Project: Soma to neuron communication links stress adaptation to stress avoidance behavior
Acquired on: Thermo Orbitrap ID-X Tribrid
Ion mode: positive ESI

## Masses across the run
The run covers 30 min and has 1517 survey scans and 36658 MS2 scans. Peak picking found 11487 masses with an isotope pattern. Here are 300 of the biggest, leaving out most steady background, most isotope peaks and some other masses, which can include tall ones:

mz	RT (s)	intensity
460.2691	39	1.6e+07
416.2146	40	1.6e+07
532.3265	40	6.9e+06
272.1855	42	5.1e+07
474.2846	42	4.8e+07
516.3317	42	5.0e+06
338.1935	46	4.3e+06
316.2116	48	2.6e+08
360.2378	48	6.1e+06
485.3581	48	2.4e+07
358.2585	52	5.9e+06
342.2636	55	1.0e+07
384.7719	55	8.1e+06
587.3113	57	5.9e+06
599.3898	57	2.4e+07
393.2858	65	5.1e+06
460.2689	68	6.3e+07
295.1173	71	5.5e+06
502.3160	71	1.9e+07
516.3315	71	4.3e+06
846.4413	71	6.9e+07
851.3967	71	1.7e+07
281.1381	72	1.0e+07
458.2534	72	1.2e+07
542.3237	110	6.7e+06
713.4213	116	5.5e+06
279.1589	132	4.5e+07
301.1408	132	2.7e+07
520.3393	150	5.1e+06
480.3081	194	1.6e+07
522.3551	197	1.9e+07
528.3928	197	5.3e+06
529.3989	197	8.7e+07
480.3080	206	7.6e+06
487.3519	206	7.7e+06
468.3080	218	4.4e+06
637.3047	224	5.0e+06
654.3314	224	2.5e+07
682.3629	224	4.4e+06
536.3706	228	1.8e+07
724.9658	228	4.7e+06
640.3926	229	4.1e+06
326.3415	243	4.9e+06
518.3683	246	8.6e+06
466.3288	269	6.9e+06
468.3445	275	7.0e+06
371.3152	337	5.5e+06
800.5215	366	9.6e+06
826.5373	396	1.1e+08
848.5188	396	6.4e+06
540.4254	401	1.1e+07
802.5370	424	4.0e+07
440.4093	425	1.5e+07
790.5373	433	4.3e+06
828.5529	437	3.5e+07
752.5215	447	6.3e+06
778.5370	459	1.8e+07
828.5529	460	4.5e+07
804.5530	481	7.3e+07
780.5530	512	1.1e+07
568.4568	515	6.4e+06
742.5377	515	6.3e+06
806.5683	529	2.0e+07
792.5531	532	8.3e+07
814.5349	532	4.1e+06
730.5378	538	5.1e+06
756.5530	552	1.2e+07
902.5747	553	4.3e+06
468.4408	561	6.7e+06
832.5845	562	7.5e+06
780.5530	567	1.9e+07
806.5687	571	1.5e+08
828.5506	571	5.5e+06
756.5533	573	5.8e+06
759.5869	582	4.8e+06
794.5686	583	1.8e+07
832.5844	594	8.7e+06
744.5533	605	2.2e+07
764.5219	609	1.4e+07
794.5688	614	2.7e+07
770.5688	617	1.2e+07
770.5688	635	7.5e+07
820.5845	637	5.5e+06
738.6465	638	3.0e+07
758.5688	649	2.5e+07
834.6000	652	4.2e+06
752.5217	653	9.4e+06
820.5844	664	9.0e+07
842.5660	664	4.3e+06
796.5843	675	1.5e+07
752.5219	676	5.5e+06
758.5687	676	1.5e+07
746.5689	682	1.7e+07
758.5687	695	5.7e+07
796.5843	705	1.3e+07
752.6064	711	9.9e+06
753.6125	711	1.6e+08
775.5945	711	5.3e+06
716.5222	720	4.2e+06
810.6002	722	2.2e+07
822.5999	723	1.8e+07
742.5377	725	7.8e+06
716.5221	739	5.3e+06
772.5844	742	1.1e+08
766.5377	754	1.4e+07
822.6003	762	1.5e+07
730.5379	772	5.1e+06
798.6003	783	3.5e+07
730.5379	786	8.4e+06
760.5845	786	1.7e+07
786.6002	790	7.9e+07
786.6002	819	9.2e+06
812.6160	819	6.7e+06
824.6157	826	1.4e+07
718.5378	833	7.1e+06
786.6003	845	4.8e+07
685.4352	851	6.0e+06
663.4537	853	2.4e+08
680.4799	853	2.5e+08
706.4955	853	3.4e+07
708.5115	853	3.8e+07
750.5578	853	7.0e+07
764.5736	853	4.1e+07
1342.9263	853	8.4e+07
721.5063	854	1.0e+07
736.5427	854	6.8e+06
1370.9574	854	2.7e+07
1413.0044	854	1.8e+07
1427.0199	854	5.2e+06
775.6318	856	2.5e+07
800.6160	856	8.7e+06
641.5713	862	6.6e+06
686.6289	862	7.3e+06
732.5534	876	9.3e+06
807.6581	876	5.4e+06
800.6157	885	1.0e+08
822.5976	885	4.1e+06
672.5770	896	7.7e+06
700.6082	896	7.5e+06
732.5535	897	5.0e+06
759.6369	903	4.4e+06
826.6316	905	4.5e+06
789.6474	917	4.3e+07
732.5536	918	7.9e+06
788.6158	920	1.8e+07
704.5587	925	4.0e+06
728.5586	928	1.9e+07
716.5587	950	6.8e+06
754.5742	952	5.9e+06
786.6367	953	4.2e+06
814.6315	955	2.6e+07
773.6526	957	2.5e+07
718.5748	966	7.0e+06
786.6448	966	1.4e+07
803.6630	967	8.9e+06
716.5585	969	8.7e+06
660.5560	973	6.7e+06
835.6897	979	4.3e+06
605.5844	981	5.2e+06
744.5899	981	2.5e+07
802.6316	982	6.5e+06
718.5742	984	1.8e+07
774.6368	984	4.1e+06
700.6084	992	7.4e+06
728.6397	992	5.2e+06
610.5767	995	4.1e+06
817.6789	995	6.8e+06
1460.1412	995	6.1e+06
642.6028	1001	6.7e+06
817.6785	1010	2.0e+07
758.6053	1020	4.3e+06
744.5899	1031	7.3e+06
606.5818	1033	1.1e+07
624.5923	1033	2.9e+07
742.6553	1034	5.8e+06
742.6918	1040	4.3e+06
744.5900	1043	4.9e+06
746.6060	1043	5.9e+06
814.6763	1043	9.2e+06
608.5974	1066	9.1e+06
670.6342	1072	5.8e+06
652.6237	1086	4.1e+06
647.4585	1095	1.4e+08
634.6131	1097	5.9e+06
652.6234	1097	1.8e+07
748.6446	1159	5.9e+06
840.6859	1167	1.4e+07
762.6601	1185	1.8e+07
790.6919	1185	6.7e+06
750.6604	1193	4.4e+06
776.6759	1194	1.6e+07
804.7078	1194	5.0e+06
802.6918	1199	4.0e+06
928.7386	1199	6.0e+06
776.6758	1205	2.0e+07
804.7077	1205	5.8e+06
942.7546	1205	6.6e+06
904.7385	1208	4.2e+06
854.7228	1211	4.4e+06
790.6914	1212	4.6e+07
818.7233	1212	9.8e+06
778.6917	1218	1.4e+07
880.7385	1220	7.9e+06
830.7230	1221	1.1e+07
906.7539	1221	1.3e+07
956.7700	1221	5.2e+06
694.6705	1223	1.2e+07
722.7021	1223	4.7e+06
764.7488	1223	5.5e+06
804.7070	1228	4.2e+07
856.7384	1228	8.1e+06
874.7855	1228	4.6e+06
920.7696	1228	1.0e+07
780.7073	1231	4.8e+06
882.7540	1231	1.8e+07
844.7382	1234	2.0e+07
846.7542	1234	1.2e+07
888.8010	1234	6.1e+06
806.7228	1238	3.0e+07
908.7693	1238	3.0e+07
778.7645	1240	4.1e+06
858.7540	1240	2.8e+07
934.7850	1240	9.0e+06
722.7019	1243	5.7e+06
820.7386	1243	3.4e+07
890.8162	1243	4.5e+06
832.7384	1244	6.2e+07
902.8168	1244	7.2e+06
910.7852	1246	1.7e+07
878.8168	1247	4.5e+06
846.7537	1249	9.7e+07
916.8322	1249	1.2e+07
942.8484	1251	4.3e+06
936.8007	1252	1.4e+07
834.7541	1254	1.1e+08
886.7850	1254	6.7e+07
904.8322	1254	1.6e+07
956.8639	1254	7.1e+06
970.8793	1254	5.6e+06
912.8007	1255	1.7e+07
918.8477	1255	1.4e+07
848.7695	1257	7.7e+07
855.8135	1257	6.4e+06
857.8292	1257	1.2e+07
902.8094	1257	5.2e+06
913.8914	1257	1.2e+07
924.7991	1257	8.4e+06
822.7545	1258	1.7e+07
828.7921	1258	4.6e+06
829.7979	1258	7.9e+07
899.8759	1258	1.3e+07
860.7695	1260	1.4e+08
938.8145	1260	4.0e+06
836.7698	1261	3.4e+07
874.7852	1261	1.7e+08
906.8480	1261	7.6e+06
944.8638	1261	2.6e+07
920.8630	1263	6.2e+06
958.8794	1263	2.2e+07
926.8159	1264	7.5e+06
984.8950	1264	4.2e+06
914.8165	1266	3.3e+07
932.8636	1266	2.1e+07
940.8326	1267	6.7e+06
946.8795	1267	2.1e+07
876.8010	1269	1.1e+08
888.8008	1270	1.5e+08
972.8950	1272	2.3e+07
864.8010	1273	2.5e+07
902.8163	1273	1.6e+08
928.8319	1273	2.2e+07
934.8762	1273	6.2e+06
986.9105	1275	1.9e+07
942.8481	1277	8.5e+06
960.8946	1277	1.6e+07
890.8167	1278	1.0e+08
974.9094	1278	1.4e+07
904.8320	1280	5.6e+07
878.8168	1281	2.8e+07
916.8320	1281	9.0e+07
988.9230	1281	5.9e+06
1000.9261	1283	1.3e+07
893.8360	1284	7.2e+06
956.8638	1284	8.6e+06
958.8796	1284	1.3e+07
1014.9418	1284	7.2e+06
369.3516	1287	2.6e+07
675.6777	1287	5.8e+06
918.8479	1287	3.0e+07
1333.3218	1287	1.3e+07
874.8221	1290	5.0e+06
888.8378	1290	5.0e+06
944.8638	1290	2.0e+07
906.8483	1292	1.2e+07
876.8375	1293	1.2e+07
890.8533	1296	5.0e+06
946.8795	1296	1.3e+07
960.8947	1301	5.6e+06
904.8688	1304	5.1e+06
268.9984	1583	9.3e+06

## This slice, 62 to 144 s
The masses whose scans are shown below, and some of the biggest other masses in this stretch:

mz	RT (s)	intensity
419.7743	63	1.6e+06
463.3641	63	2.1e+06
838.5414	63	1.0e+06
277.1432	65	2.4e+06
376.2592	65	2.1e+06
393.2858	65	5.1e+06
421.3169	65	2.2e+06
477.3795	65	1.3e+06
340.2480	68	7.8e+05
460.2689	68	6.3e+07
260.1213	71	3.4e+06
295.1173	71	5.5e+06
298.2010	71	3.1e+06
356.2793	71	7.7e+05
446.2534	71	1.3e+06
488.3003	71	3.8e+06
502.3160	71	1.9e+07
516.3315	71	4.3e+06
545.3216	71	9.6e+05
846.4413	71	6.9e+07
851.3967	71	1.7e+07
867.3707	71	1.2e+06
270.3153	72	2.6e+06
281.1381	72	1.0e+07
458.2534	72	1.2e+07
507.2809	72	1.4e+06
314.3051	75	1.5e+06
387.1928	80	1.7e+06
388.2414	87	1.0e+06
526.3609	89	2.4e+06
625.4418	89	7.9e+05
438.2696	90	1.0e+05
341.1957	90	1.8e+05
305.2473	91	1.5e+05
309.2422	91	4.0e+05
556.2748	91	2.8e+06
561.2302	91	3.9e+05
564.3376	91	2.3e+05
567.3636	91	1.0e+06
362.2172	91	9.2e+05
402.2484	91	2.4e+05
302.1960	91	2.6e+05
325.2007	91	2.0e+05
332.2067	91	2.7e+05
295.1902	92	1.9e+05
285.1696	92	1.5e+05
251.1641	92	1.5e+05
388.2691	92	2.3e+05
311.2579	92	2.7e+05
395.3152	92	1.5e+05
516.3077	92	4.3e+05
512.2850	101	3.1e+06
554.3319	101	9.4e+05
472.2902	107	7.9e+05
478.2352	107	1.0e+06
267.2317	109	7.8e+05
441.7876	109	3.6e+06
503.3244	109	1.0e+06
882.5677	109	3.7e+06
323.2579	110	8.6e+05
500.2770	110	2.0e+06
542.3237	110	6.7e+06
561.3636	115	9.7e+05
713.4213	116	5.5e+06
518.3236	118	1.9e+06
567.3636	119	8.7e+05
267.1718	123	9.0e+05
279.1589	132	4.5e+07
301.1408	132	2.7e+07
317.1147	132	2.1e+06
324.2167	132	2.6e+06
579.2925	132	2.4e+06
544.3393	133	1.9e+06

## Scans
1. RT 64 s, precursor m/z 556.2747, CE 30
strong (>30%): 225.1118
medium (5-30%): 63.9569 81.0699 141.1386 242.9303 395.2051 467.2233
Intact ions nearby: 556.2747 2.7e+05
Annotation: Likely formula C27H38O11 ([M+NH4]+, ion C27H42NO11+). Class: Carboxylic acids and derivatives.
Assigned peaks: 81.0699: C6H9+; 225.1118: C12H17O4+; 395.2051: C21H31O7+
Ranked candidates for C27H38O11 [M+NH4]+: 0.46 C=CC(=O)OCC(CC)(COCCC(=O)OCC(CC)(COC(=O)C=C)COC(=O)C=C)COC(=O)C=C; 0.04 C=CC(=O)OCCC(=O)OCC(CC)(COCC(CC)(COC(=O)C=C)COC(=O)C=C)COC(=O)C=C (in silico); 0.50 not listed

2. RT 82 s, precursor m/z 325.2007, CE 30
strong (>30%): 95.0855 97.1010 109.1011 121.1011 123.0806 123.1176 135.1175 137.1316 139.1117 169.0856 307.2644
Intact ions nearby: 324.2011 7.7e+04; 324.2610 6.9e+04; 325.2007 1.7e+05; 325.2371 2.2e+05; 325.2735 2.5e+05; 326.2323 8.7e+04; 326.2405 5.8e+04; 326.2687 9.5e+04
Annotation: The ion is C18H29O5+.
Assigned peaks: 95.0855: C7H11+; 97.1010: C7H13+; 109.1011: C8H13+; 121.1011: C9H13+; 123.0806: C8H11O+; 123.1176: C9H15+; 135.1175: C10H15+; 137.1316: C10H17+; 139.1117: C9H15O+; 169.0856: C9H13O3+

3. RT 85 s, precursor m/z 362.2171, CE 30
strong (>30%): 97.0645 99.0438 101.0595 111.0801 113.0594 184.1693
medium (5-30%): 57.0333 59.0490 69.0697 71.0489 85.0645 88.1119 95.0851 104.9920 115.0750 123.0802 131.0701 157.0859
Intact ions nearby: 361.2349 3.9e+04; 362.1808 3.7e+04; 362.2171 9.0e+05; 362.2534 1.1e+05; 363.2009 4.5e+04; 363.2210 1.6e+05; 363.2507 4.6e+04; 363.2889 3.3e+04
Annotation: Ion formula probably C17H32NO7+.
Assigned peaks: 57.0333: C3H5O+; 59.0490: C3H7O+; 69.0697: C5H9+; 71.0489: C4H7O+; 85.0645: C5H9O+; 95.0851: C7H11+; 97.0645: C6H9O+; 99.0438: C5H7O2+; 101.0595: C5H9O2+; 111.0801: C7H11O+; 113.0594: C6H9O2+; 115.0750: C6H11O2+; 123.0802: C8H11O+; 131.0701: C6H11O3+; 157.0859: C8H13O3+; 184.1693: C11H22NO+

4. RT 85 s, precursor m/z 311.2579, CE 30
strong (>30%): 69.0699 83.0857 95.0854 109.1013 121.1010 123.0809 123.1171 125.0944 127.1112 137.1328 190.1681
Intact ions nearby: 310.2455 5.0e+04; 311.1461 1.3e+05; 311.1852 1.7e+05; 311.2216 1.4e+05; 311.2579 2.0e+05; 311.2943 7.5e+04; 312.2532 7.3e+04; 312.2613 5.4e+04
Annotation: The ion is C19H35O3+.
Assigned peaks: 69.0699: C5H9+; 83.0857: C6H11+; 95.0854: C7H11+; 109.1013: C8H13+; 121.1010: C9H13+; 123.0809: C8H11O+; 123.1171: C9H15+; 127.1112: C8H15O+; 137.1328: C10H17+

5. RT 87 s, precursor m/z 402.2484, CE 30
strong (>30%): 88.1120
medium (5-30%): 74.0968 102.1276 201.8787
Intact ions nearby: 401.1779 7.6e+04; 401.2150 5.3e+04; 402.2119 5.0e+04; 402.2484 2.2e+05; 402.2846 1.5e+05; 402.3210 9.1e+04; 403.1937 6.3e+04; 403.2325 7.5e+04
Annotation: Ion formula probably C20H36NO7+. Another ion of the same compound would help confirm this. The spectrum may be mixed.
Assigned peaks: 74.0968: C4H12N+; 88.1120: C5H14N+; 102.1276: C6H16N+

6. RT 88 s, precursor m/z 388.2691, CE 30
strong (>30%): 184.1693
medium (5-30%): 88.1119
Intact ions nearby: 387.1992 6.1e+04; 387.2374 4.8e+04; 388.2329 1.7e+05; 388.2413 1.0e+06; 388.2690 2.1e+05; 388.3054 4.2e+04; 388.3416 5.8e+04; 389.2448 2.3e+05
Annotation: Ion formula probably C20H38NO6+. A better scan would help confirm this. The spectrum may be mixed.
Assigned peaks: 88.1119: C5H14N+; 184.1693: C11H22NO+

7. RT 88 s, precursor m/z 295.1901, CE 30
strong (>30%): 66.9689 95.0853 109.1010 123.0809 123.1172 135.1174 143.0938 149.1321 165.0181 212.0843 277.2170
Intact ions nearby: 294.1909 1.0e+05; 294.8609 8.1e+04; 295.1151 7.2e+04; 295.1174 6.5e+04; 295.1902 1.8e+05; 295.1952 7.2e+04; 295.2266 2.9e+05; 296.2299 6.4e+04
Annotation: Ion formula probably C17H27O4+. The spectrum may be mixed.
Assigned peaks: 95.0853: C7H11+; 109.1010: C8H13+; 123.0809: C8H11O+; 123.1172: C9H15+; 135.1174: C10H15+; 149.1321: C11H17+

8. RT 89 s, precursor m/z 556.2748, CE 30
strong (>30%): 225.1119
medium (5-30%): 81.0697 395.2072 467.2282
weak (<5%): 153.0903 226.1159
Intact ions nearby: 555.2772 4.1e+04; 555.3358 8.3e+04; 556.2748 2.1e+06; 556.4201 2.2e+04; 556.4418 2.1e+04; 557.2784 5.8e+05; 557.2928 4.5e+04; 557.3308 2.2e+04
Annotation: Likely formula C27H38O11 ([M+NH4]+, ion C27H42NO11+). Class: Carboxylic acids and derivatives.
Assigned peaks: 81.0697: C6H9+; 153.0903: C9H13O2+; 225.1119: C12H17O4+; 467.2282: C27H33NO6+•
Ranked candidates for C27H38O11 [M+NH4]+: 0.46 C=CC(=O)OCC(CC)(COCCC(=O)OCC(CC)(COC(=O)C=C)COC(=O)C=C)COC(=O)C=C; 0.04 C=CC(=O)OCCC(=O)OCC(CC)(COCC(CC)(COC(=O)C=C)COC(=O)C=C)COC(=O)C=C (in silico); 0.50 not listed

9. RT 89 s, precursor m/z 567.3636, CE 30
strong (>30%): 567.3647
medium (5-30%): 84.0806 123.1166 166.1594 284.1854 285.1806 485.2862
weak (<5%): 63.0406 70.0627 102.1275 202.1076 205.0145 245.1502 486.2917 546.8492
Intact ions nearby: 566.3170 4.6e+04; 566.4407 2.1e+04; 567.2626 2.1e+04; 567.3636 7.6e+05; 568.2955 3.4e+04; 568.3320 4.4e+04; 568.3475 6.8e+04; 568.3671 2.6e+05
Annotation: Ion formula probably C30H51N2O8+. A better scan would help confirm this.
Assigned peaks: 84.0806: C5H10N+; 102.1275: C6H16N+; 123.1166: C9H15+; 166.1594: C11H20N+; 202.1076: C9H16NO4+; 245.1502: C11H21N2O4+; 284.1854: C15H26NO4+; 285.1806: C14H25N2O4+; 485.2862: C24H41N2O8+ (loss of C6H10); 567.3647: C30H51N2O8+ precursor

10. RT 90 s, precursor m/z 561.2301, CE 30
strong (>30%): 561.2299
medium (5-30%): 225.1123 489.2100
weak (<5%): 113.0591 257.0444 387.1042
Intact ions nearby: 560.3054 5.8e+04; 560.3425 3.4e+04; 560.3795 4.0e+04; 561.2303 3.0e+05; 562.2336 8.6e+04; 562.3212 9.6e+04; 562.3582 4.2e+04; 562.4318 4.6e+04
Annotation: This mass peaks at the same time as that of scan 1, and the two masses fit one molecule, C27H38O11, as [M+NH4]+ there and [M+Na]+ here. That would make the ion C27H38NaO11+.
Assigned peaks: 113.0591: C6H9O2+; 225.1123: C12H17O4+; 257.0444: C14H9O5+; 387.1042: C18H20NaO8+; 561.2299: C27H38NaO11+ precursor

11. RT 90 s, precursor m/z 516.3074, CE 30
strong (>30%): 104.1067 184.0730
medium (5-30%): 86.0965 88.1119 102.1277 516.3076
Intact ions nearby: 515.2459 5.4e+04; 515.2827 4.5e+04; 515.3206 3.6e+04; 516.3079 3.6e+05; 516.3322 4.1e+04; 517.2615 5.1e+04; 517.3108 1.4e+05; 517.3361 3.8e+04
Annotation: lysophosphatidylcholine; LPC 18:4; C26H46NO7P; [M+H]+.
Assigned peaks: 86.0965: C5H12N+; 88.1119: C5H14N+; 102.1277: C6H16N+; 104.1067: C5H14NO+; 184.0730: C5H15NO4P+; 516.3076: C26H47NO7P+ precursor

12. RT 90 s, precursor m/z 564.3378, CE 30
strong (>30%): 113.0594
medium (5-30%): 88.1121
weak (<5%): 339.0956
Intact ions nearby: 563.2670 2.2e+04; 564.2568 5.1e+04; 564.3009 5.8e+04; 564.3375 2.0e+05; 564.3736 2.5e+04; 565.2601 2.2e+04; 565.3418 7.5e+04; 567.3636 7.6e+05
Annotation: Ion formula probably C27H50NO11+. A better scan would help confirm this.
Assigned peaks: 88.1121: C5H14N+; 113.0594: C6H9O2+

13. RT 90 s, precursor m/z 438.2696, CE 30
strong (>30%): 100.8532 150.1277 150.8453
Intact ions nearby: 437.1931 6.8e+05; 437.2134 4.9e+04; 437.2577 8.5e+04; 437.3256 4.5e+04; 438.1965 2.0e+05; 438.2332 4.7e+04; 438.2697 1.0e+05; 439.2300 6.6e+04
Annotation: Ion formula probably C20H40NO9+. Another ion of the same compound would help confirm this. The spectrum may be mixed.

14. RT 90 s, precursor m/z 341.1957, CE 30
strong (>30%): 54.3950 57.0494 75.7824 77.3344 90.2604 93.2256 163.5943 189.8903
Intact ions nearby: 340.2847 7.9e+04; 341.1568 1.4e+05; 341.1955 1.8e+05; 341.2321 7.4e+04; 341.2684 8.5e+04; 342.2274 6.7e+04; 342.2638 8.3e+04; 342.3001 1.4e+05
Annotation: Ion formula probably C18H29O6+. A better scan would help confirm this. Much of the strong signal is not assigned to this ion. The spectrum may be mixed.

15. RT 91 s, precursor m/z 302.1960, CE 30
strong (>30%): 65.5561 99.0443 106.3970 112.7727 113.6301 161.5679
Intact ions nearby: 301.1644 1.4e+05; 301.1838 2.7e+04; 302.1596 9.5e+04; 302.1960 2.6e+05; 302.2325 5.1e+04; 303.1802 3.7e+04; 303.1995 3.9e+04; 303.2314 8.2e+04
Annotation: The ion is C15H28NO5+. A better scan would help confirm this. Much of the strong signal is not assigned to this ion.

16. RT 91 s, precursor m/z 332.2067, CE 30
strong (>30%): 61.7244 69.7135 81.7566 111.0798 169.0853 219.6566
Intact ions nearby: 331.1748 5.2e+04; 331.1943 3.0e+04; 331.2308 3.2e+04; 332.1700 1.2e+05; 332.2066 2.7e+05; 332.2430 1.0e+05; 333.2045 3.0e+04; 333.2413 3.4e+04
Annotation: Ion formula probably C16H30NO6+. A better scan would help confirm this. Much of the strong signal is not assigned to this ion.

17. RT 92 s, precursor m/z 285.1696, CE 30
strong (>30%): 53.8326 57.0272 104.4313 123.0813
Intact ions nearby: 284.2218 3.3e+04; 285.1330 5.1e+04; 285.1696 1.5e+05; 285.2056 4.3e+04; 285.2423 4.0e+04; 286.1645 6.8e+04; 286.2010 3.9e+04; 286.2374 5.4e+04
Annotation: Ion formula probably C15H25O5+. A better scan would help confirm this. Much of the strong signal is not assigned to this ion. The spectrum may be mixed.

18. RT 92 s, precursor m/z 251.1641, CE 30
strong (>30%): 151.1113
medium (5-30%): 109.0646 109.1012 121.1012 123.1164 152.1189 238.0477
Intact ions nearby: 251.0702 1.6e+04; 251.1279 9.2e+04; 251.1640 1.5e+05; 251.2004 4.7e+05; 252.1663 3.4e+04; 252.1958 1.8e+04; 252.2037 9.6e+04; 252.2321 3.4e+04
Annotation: Likely formula C15H22O3 ([M+H]+, ion C15H23O3+).
Assigned peaks: 109.0646: C7H9O+; 109.1012: C8H13+; 121.1012: C9H13+; 123.1164: C9H15+; 151.1113: C10H15O+

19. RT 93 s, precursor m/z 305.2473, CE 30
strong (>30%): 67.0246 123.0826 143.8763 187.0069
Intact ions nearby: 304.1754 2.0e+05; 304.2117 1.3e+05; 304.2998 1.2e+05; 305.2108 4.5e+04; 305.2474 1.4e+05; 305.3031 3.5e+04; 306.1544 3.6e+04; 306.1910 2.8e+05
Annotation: The ion is C20H33O2+. Another ion of the same compound would help confirm this. Much of the strong signal is not assigned to this ion. The spectrum may be mixed.

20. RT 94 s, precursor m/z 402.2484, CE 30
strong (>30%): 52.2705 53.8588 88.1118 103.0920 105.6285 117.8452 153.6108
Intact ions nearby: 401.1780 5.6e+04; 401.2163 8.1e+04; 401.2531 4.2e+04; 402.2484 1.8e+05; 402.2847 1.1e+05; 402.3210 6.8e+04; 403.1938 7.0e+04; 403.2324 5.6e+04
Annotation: Ion formula probably C20H36NO7+. Another ion of the same compound would help confirm this. Much of the strong signal is not assigned to this ion. The spectrum may be mixed.

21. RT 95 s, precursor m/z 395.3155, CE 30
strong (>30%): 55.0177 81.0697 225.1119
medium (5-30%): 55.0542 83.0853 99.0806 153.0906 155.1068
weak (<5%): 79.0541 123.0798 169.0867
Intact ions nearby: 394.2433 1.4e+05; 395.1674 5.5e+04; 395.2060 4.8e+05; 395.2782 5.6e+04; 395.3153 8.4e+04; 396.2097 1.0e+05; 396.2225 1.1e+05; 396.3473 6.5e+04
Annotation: Ion formula probably C24H43O4+. The spectrum may be mixed.
Assigned peaks: 55.0177: C3H3O+; 55.0542: C4H7+; 79.0541: C6H7+; 81.0697: C6H9+; 83.0853: C6H11+; 99.0806: C6H11O+; 123.0798: C8H11O+; 153.0906: C9H13O2+; 155.1068: C9H15O2+; 225.1119: C12H17O4+

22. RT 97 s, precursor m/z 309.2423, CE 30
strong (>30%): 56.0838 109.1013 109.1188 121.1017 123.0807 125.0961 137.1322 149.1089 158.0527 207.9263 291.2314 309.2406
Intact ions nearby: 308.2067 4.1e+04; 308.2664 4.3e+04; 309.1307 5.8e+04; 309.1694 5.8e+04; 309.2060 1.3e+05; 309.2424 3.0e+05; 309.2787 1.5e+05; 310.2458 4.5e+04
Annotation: Ion formula probably C19H33O3+. Possibly formed in the source. The spectrum may be mixed.
Assigned peaks: 109.1013: C8H13+; 121.1017: C9H13+; 123.0807: C8H11O+; 125.0961: C8H13O+; 137.1322: C10H17+; 291.2314: C19H31O2+ (loss of H2O); 309.2406: C19H33O3+ precursor

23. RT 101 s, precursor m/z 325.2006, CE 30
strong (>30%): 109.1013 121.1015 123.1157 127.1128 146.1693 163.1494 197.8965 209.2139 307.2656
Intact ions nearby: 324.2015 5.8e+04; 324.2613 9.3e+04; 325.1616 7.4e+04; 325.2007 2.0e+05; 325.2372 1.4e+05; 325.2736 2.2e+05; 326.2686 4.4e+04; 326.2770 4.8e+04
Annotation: The ion is C18H29O5+. A better scan would help confirm this. The spectrum may be mixed.

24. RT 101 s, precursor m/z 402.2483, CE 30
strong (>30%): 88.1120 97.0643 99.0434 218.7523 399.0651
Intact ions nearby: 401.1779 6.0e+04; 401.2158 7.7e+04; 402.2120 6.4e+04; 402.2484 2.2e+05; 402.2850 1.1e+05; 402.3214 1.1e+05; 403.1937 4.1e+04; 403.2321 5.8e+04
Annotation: Ion formula probably C20H36NO7+. A better scan would help confirm this. The spectrum may be mixed.
Assigned peaks: 88.1120: C5H14N+; 97.0643: C6H9O+; 99.0434: C5H7O2+

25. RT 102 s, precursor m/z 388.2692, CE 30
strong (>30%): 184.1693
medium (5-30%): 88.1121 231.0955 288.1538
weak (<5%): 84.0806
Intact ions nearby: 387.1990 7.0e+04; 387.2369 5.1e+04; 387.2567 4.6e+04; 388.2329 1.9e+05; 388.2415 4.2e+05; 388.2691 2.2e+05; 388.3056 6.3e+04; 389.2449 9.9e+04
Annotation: Ion formula probably C20H38NO6+. A better scan would help confirm this. The spectrum may be mixed.
Assigned peaks: 84.0806: C5H10N+; 88.1121: C5H14N+; 184.1693: C11H22NO+

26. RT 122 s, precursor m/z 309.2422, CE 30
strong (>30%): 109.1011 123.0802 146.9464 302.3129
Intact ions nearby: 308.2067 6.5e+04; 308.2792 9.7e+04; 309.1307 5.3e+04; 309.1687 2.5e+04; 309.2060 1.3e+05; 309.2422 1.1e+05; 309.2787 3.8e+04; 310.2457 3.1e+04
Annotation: Ion formula probably C19H33O3+. The spectrum may be mixed.
Assigned peaks: 109.1011: C8H13+; 123.0802: C8H11O+
Ranked candidates for C19H32O3 [M+H]+: 0.18 CCCCC(CC)CC1(CC)C=C(CC)C(=CC(=O)OC)O1; 0.03 3-Methyl-5-propyl-2-furanundecanoic acid, CCCc1cc(C)c(CCCCCCCCCCC(=O)O)o1; 0.79 not listed

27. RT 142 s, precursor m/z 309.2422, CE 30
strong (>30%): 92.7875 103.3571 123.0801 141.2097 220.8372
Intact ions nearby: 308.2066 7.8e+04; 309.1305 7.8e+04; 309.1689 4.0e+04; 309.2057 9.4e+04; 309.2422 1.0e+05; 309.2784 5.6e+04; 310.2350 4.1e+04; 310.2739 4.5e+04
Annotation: Ion formula probably C19H33O3+. A better scan would help confirm this. Much of the strong signal is not assigned to this ion. The spectrum may be mixed.

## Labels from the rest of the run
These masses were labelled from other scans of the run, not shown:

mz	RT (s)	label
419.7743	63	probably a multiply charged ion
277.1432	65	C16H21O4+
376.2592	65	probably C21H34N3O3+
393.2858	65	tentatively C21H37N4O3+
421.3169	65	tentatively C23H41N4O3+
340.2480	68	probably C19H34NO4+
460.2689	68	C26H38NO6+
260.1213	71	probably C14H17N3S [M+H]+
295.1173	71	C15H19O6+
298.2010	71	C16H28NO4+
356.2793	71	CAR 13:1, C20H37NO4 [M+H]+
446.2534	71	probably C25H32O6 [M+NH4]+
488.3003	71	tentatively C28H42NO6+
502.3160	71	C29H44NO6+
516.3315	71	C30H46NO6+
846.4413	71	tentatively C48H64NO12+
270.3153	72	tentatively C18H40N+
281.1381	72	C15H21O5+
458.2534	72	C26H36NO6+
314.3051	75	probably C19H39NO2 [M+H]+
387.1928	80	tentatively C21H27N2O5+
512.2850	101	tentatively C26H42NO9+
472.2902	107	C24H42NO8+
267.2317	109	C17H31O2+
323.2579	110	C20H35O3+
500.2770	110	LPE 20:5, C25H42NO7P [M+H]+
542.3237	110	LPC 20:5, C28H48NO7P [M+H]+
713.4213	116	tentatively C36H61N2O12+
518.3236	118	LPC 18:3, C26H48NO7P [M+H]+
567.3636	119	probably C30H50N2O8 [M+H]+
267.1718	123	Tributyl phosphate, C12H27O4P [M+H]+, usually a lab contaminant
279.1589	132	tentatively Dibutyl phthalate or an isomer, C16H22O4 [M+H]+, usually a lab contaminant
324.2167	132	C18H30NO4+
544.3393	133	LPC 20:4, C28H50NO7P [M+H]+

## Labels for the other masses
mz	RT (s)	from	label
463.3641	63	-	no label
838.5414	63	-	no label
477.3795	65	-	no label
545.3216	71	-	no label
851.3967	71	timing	probably [M+Na]+ of the molecule that gives 846.4413 (tentatively C48H60O12)
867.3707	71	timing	probably [M+K]+ of the molecule that gives 846.4413 (tentatively C48H60O12)
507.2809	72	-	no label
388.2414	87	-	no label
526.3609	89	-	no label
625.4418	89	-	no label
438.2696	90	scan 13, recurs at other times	tentatively C20H40NO9+ (the spectrum may be mixed) (perhaps background, or a peak's tail)
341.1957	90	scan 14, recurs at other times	tentatively C18H29O6+ (the spectrum may be mixed) (perhaps background, or a peak's tail)
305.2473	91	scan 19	probably C20H33O2+ (the spectrum may be mixed)
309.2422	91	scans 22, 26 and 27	tentatively C19H33O3+ (the spectrum may be mixed)
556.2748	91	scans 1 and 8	probably C27H38O11 [M+NH4]+
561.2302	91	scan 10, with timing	probably [M+Na]+ of the molecule that gives 556.2748 (C27H38O11)
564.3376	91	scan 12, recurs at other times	tentatively C27H50NO11+ (perhaps background, or a peak's tail)
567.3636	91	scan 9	tentatively C30H51N2O8+
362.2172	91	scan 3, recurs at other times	tentatively C17H32NO7+ (perhaps background, or a peak's tail)
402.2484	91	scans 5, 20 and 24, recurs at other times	tentatively C20H36NO7+ (the spectrum may be mixed) (perhaps background, or a peak's tail)
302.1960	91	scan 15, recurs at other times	probably C15H28NO5+ (the spectrum may be mixed) (perhaps background, or a peak's tail)
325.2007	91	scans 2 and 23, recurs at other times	C18H29O5+ (perhaps background, or a peak's tail)
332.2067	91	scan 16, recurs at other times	tentatively C16H30NO6+ (the spectrum may be mixed) (perhaps background, or a peak's tail)
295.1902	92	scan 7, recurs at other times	tentatively C17H27O4+ (the spectrum may be mixed) (perhaps background, or a peak's tail)
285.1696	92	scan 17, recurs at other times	tentatively C15H25O5+ (the spectrum may be mixed) (perhaps background, or a peak's tail)
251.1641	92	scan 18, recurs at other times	probably C15H22O3 [M+H]+ (perhaps background, or a peak's tail)
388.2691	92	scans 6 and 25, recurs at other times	tentatively C20H38NO6+ (the spectrum may be mixed) (perhaps background, or a peak's tail)
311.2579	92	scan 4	C19H35O3+
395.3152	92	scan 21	tentatively C24H43O4+ (the spectrum may be mixed)
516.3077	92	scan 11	LPC 18:4, C26H46NO7P [M+H]+
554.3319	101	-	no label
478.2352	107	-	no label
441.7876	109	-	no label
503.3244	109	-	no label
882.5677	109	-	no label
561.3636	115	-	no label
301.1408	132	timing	probably [M+Na]+ of the molecule that gives 279.1589 (tentatively Dibutyl phthalate or an isomer), usually a lab contaminant
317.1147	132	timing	probably [M+K]+ of the molecule that gives 279.1589 (tentatively Dibutyl phthalate or an isomer), usually a lab contaminant
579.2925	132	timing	probably [2M+Na]+ of the molecule that gives 279.1589 (tentatively Dibutyl phthalate or an isomer), usually a lab contaminant

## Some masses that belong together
- At 71 s, 3 masses probably come from one molecule, C48H60O12: 846.4413 [M+NH4]+, 851.3967 [M+Na]+ and 867.3707 [M+K]+.
- At 91 s, 2 masses probably come from one molecule, C27H38O11: 556.2748 [M+NH4]+ and 561.2302 [M+Na]+.
- At 132 s, 4 masses probably come from one molecule, tentatively Dibutyl phthalate or an isomer (C16H22O4), usually a lab contaminant: 279.1589 [M+H]+, 301.1408 [M+Na]+, 317.1147 [M+K]+ and 579.2925 [2M+Na]+.